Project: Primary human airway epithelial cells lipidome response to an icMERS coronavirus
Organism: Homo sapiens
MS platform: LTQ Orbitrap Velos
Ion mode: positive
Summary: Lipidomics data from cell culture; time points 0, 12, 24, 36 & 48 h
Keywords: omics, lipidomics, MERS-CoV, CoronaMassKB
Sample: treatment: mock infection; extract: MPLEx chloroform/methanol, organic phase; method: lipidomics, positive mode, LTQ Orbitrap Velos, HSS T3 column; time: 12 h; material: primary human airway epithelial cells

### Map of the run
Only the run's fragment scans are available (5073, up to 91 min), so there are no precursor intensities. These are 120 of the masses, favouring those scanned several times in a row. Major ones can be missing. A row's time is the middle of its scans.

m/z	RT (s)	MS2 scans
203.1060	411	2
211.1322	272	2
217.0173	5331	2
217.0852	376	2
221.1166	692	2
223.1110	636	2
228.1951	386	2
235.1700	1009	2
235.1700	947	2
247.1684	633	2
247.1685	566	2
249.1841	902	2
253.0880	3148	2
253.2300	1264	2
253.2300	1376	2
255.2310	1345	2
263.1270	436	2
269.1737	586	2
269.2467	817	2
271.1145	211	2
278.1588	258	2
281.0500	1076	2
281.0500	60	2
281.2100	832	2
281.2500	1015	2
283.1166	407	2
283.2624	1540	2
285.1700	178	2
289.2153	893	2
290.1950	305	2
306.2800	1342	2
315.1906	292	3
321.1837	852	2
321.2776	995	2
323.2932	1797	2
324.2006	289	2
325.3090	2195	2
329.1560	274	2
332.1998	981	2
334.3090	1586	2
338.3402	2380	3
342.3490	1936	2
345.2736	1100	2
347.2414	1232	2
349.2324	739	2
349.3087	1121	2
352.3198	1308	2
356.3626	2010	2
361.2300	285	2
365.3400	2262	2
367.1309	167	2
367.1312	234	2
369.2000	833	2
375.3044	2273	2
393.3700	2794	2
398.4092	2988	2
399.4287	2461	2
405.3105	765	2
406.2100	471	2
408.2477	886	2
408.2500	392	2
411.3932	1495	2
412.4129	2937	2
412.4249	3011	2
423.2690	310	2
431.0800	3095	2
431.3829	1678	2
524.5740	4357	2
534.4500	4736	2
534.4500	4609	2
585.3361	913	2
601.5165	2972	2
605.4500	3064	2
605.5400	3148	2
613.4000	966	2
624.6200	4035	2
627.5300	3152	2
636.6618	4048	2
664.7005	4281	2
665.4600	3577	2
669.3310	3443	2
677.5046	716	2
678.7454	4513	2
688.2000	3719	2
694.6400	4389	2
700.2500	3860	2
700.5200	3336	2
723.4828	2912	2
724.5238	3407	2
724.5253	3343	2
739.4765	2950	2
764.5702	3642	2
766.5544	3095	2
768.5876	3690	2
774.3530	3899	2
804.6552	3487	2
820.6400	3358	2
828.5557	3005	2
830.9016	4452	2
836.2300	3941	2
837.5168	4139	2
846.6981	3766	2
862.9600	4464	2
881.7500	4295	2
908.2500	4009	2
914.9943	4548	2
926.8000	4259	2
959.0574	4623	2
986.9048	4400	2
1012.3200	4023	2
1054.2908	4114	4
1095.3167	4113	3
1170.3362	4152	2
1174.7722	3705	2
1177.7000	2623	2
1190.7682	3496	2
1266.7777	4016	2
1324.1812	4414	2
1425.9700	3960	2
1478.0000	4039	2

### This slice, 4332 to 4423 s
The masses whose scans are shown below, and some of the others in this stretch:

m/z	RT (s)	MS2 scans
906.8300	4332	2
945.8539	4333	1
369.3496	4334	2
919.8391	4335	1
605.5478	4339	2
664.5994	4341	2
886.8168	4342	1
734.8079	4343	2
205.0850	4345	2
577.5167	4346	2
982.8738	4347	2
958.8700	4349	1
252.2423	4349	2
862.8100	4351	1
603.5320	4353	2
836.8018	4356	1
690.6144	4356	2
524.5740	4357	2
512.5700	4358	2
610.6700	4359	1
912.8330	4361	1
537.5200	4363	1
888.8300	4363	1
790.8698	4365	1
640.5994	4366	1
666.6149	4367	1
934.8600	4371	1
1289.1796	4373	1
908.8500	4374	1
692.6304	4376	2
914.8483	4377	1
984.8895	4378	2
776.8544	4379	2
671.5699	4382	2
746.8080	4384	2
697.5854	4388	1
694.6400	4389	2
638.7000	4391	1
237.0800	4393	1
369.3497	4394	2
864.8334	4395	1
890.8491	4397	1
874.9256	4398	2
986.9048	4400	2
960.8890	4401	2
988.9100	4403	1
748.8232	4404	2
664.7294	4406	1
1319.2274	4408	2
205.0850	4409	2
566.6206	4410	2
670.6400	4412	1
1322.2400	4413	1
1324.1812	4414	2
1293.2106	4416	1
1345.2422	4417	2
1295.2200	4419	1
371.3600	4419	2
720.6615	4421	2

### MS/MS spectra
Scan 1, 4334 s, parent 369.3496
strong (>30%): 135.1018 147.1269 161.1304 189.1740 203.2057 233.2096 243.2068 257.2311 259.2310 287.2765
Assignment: Tentative composition C27H45+. A better scan would help confirm this. Much of the strong signal is not assigned to this ion.

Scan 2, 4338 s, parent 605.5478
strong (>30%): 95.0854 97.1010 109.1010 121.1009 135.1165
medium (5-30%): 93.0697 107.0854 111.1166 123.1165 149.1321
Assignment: Ion formula C39H73O4+; adduct and structure open. Class: Glycerolipids.
Peaks:
93.0697: C7H9+
95.0854: C7H11+
97.1010: C7H13+
107.0854: C8H11+
109.1010: C8H13+
111.1166: C8H15+
121.1009: C9H13+
123.1165: C9H15+
135.1165: C10H15+
149.1321: C11H17+

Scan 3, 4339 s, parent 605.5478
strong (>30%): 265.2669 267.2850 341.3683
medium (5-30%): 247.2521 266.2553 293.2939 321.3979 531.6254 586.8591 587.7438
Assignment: Ion formula C39H73O4+; adduct and structure open. A better scan would help confirm this.

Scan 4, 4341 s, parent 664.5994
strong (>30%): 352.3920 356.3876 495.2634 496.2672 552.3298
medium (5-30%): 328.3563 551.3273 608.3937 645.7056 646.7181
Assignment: Tentative composition C45H78NO2+. A better scan would help confirm this.

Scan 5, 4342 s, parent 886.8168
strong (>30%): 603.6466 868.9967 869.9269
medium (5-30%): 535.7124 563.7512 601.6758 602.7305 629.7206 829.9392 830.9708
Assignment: Tentative composition C57H108NO5+. A better scan would help confirm this.

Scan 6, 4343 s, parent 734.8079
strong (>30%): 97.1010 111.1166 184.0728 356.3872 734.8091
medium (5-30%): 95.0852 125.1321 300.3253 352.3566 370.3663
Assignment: Low-mass fragments fit 125.1321 C9H17+, 111.1166 C8H15+, 97.1010 C7H13+, 95.0852 C7H11+.

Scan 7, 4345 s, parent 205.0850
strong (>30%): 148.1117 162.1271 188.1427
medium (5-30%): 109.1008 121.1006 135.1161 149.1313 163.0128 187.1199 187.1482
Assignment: Tentative composition C12H13O3+. This spectrum alone may not be enough to confirm it.

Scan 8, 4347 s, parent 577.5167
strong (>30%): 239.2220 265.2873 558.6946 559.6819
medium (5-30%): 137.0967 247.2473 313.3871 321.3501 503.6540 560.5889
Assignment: Tentative composition C37H69O4+.

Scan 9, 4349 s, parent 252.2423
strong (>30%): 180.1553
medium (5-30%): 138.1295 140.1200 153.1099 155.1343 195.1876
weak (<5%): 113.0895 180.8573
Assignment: Ion formula C15H30N3+; adduct and structure open. A better scan would help confirm this. Much of the strong signal is not assigned to this ion.

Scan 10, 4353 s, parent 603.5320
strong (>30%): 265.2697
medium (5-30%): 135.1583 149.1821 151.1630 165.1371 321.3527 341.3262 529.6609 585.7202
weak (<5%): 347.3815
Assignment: Ion formula C39H71O4+; adduct and structure open. A better scan would help confirm this.

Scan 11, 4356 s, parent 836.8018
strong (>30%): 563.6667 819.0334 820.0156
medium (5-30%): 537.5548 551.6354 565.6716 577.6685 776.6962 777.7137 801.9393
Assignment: Tentative composition C53H106NO5+.

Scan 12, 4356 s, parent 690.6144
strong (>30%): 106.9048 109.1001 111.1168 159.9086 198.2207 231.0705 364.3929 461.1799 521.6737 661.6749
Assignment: Tentative composition C47H80NO2+. A better scan would help confirm this.

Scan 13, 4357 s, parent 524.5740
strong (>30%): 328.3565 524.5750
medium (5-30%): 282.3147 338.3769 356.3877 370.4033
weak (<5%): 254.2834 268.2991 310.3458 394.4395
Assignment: Ion formula C35H74NO+; adduct and structure open. Class: Organonitrogen compounds.
Peaks:
282.3147: C19H40N+
328.3565: C21H46NO+
338.3769: C23H48N+
356.3877: C23H50NO+
370.4033: C24H52NO+
524.5750: C35H74NO+ precursor

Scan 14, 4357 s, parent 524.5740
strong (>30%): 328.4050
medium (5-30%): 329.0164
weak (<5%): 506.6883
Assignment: Ion formula C35H74NO+; adduct and structure open. A better scan would help confirm this.

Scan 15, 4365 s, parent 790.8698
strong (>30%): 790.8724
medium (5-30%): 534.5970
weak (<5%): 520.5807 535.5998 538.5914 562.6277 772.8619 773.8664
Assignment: C54H112NO+; most likely C54H111NO as [M+H]+. No structure assigned.
Peaks:
520.5807: C36H74N+
534.5970: C37H76N+
538.5914: C36H76NO+
562.6277: C39H80N+
772.8619: C54H110N+ (H2O lost)
790.8724: C54H112NO+ precursor
Possible structures for C54H111NO [M+H]+ (probability):
N,N-dioctadecyloctadecan-1-amine oxide, CCCCCCCCCCCCCCCCCC[N+]([O-])(CCCCCCCCCCCCCCCCCC)CCCCCCCCCCCCCCCCCC 0.48
not listed 0.52

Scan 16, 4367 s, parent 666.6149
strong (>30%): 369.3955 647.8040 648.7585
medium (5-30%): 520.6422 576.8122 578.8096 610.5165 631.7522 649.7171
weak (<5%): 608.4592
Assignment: Tentative composition C45H80NO2+. Another ion of the same compound would help confirm this.

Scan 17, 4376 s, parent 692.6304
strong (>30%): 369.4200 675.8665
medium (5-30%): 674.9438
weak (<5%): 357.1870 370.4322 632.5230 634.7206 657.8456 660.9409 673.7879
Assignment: Tentative composition C47H82NO2+. A better scan would help confirm this. Much of the strong signal is not assigned to this ion.

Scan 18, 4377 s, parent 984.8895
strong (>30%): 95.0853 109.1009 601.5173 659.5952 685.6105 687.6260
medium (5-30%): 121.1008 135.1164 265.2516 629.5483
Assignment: Lipid: TG 60:4 (C63H114O6, [M+NH4]+). Only the total of carbons and double bonds is known.
Peaks:
95.0853: C7H11+
109.1009: C8H13+
121.1008: C9H13+
135.1164: C10H15+
265.2516: C18H33O+
601.5173: C39H69O4+
629.5483: C41H73O4+
659.5952: C43H79O4+
685.6105: C45H81O4+
687.6260: C45H83O4+

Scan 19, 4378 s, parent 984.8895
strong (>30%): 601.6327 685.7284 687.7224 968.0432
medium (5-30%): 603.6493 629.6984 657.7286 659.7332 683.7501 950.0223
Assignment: Tentative composition C63H118NO6+.

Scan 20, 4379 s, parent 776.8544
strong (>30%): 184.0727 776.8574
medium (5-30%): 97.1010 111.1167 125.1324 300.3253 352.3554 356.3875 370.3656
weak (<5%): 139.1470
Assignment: Low-mass fragments fit 139.1470 C10H19+, 125.1324 C9H17+, 111.1167 C8H15+, 97.1010 C7H13+.

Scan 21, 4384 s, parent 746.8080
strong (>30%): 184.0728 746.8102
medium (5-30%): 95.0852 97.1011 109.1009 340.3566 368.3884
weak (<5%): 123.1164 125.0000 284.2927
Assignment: Low-mass fragments fit 109.1009 C8H13+, 97.1011 C7H13+, 95.0852 C7H11+.

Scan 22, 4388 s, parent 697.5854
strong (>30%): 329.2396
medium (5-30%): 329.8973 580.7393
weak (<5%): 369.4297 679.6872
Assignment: Ion formula C47H78NaO2+; adduct and structure open. A better scan would help confirm this. Much of the strong signal is not assigned to this ion.

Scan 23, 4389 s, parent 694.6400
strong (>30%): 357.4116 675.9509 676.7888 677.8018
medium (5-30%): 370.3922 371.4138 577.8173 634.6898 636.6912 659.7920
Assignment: Reads as inorganic or metal-containing ion.

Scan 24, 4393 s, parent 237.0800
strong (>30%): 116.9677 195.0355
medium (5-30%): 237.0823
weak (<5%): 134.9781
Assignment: Reads as inorganic or metal-containing ion.

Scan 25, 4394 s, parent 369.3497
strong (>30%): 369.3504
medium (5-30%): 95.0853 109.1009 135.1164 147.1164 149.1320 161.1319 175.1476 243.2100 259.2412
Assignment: Ion formula C27H45+; adduct and structure open. Class: Steroids and steroid derivatives.
Peaks:
95.0853: C7H11+
109.1009: C8H13+
135.1164: C10H15+
147.1164: C11H15+
149.1320: C11H17+
161.1319: C12H17+
175.1476: C13H19+
243.2100: C18H27+
259.2412: C19H31+
369.3504: C27H45+ precursor

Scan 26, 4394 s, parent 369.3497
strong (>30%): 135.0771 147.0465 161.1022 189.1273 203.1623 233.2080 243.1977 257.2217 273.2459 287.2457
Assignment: Ion formula C27H45+; adduct and structure open. A better scan would help confirm this. Much of the strong signal is not assigned to this ion.

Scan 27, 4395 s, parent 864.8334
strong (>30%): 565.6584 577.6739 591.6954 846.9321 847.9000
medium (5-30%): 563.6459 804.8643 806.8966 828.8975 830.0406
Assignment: Tentative composition C55H110NO5+. A better scan would help confirm this.

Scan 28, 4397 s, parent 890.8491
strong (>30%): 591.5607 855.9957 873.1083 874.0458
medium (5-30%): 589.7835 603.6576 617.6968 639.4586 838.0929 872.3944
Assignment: Tentative composition C57H112NO5+.

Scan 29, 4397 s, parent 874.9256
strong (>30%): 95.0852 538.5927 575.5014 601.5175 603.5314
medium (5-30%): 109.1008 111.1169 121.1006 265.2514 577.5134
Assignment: Low-mass fragments fit 121.1006 C9H13+, 111.1169 C8H15+, 109.1008 C8H13+, 95.0852 C7H11+.

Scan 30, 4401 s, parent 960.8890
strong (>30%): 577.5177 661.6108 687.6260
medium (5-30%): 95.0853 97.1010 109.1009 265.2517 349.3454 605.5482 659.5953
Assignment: Level 3: TG 58:2 | C61H114O6 | [M+NH4]+. Only the total of carbons and double bonds is known.
Peaks:
95.0853: C7H11+
97.1010: C7H13+
109.1009: C8H13+
265.2517: C18H33O+
349.3454: C24H45O+
577.5177: C37H69O4+
605.5482: C39H73O4+
659.5953: C43H79O4+
661.6108: C43H81O4+
687.6260: C45H83O4+

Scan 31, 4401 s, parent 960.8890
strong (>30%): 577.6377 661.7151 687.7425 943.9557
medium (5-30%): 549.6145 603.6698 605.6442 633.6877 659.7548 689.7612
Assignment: Tentative composition C61H118NO6+.

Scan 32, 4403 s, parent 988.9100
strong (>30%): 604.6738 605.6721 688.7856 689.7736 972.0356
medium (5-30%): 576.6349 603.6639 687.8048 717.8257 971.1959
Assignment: Tentative composition C63H120NO6+. The selected precursor is its M+2 isotope peak.

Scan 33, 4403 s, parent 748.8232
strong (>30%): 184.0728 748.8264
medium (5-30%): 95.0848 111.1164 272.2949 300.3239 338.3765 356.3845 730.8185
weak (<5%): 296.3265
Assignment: Low-mass fragments fit 111.1164 C8H15+, 95.0848 C7H11+.

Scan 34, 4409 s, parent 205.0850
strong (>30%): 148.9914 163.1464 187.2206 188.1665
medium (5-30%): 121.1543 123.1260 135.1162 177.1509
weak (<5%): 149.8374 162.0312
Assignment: Tentative composition C12H13O3+. A better scan would help confirm this. Much of the strong signal is not assigned to this ion.

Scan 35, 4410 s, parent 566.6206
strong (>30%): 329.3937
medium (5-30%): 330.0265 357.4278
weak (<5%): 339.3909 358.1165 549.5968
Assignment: Tentative composition C38H80NO+. Much of the strong signal is not assigned to this ion.

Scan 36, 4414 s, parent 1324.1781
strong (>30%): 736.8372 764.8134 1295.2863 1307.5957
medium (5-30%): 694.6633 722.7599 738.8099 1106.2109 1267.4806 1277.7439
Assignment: Tentative composition C90H156NaO4+. Another ion of the same compound would help confirm this. Much of the strong signal is not assigned to this ion.

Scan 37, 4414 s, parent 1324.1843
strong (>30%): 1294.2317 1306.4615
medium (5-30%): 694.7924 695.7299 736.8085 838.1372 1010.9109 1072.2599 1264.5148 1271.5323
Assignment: Tentative composition C90H156NaO4+. Another ion of the same compound would help confirm this.

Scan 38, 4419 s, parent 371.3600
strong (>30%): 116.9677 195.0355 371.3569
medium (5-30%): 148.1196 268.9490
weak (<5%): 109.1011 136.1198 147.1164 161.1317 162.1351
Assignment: Low-mass fragments fit 147.1164 C11H15+, 109.1011 C8H13+.

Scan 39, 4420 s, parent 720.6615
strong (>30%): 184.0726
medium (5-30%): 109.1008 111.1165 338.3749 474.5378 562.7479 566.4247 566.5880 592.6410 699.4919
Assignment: Low-mass fragments fit 111.1165 C8H15+, 109.1008 C8H13+.

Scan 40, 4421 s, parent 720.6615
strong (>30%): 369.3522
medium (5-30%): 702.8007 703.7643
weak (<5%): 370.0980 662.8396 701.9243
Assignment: Level 3: CE 22:3 | C49H82O2 | [M+NH4]+.
Peaks:
369.3522: C27H45+

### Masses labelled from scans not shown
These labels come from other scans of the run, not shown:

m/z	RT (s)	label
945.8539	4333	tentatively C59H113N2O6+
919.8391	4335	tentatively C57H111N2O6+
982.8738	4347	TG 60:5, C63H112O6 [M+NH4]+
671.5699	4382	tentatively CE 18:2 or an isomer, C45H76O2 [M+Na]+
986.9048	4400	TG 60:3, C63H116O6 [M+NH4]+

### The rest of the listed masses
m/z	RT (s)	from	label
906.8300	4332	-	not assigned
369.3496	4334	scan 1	tentatively C27H45+ (the spectrum may be mixed)
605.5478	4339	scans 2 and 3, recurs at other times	C39H73O4+ (perhaps background, or a peak's tail)
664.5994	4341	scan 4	tentatively C45H78NO2+
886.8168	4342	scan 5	tentatively C57H108NO5+
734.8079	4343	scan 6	not assigned
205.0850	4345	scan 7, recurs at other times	tentatively C12H13O3+ (perhaps background, or a peak's tail)
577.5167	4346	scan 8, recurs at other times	tentatively C37H69O4+ (perhaps background, or a peak's tail)
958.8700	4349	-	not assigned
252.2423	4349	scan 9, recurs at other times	probably C15H30N3+ (the spectrum may be mixed) (perhaps background, or a peak's tail)
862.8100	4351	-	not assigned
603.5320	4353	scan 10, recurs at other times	probably C39H71O4+ (perhaps background, or a peak's tail)
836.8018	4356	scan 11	tentatively C53H106NO5+
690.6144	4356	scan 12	tentatively C47H80NO2+
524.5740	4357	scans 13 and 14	C35H74NO+
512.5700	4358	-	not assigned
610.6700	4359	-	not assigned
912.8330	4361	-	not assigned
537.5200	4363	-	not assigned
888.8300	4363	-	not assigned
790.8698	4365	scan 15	probably C54H111NO [M+H]+
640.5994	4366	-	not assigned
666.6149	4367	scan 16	tentatively C45H80NO2+
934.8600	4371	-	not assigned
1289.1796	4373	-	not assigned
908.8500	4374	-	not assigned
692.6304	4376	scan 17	tentatively C47H82NO2+ (the spectrum may be mixed)
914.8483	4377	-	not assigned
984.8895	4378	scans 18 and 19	TG 60:4, C63H114O6 [M+NH4]+
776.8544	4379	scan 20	not assigned
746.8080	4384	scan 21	not assigned
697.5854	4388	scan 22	probably C47H78NaO2+ (the spectrum may be mixed)
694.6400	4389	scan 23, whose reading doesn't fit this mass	not assigned
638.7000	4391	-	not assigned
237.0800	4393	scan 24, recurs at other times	probably an inorganic or metal-containing ion (perhaps background, or a peak's tail)
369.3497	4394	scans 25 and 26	C27H45+
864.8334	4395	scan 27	tentatively C55H110NO5+
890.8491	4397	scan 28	tentatively C57H112NO5+
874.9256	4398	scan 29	not assigned
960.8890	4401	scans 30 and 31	TG 58:2, C61H114O6 [M+NH4]+
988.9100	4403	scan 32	perhaps an isotope peak of C63H120NO6+
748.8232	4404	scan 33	not assigned
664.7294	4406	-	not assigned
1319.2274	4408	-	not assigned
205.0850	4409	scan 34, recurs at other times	tentatively C12H13O3+ (the spectrum may be mixed) (perhaps background, or a peak's tail)
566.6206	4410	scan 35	tentatively C38H80NO+ (the spectrum may be mixed)
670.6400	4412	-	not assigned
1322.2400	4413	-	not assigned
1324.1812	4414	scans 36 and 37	tentatively C90H156NaO4+ (the spectrum may be mixed)
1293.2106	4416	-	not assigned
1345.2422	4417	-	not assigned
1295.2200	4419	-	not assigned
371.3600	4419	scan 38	not assigned
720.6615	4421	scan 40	CE 22:3, C49H82O2 [M+NH4]+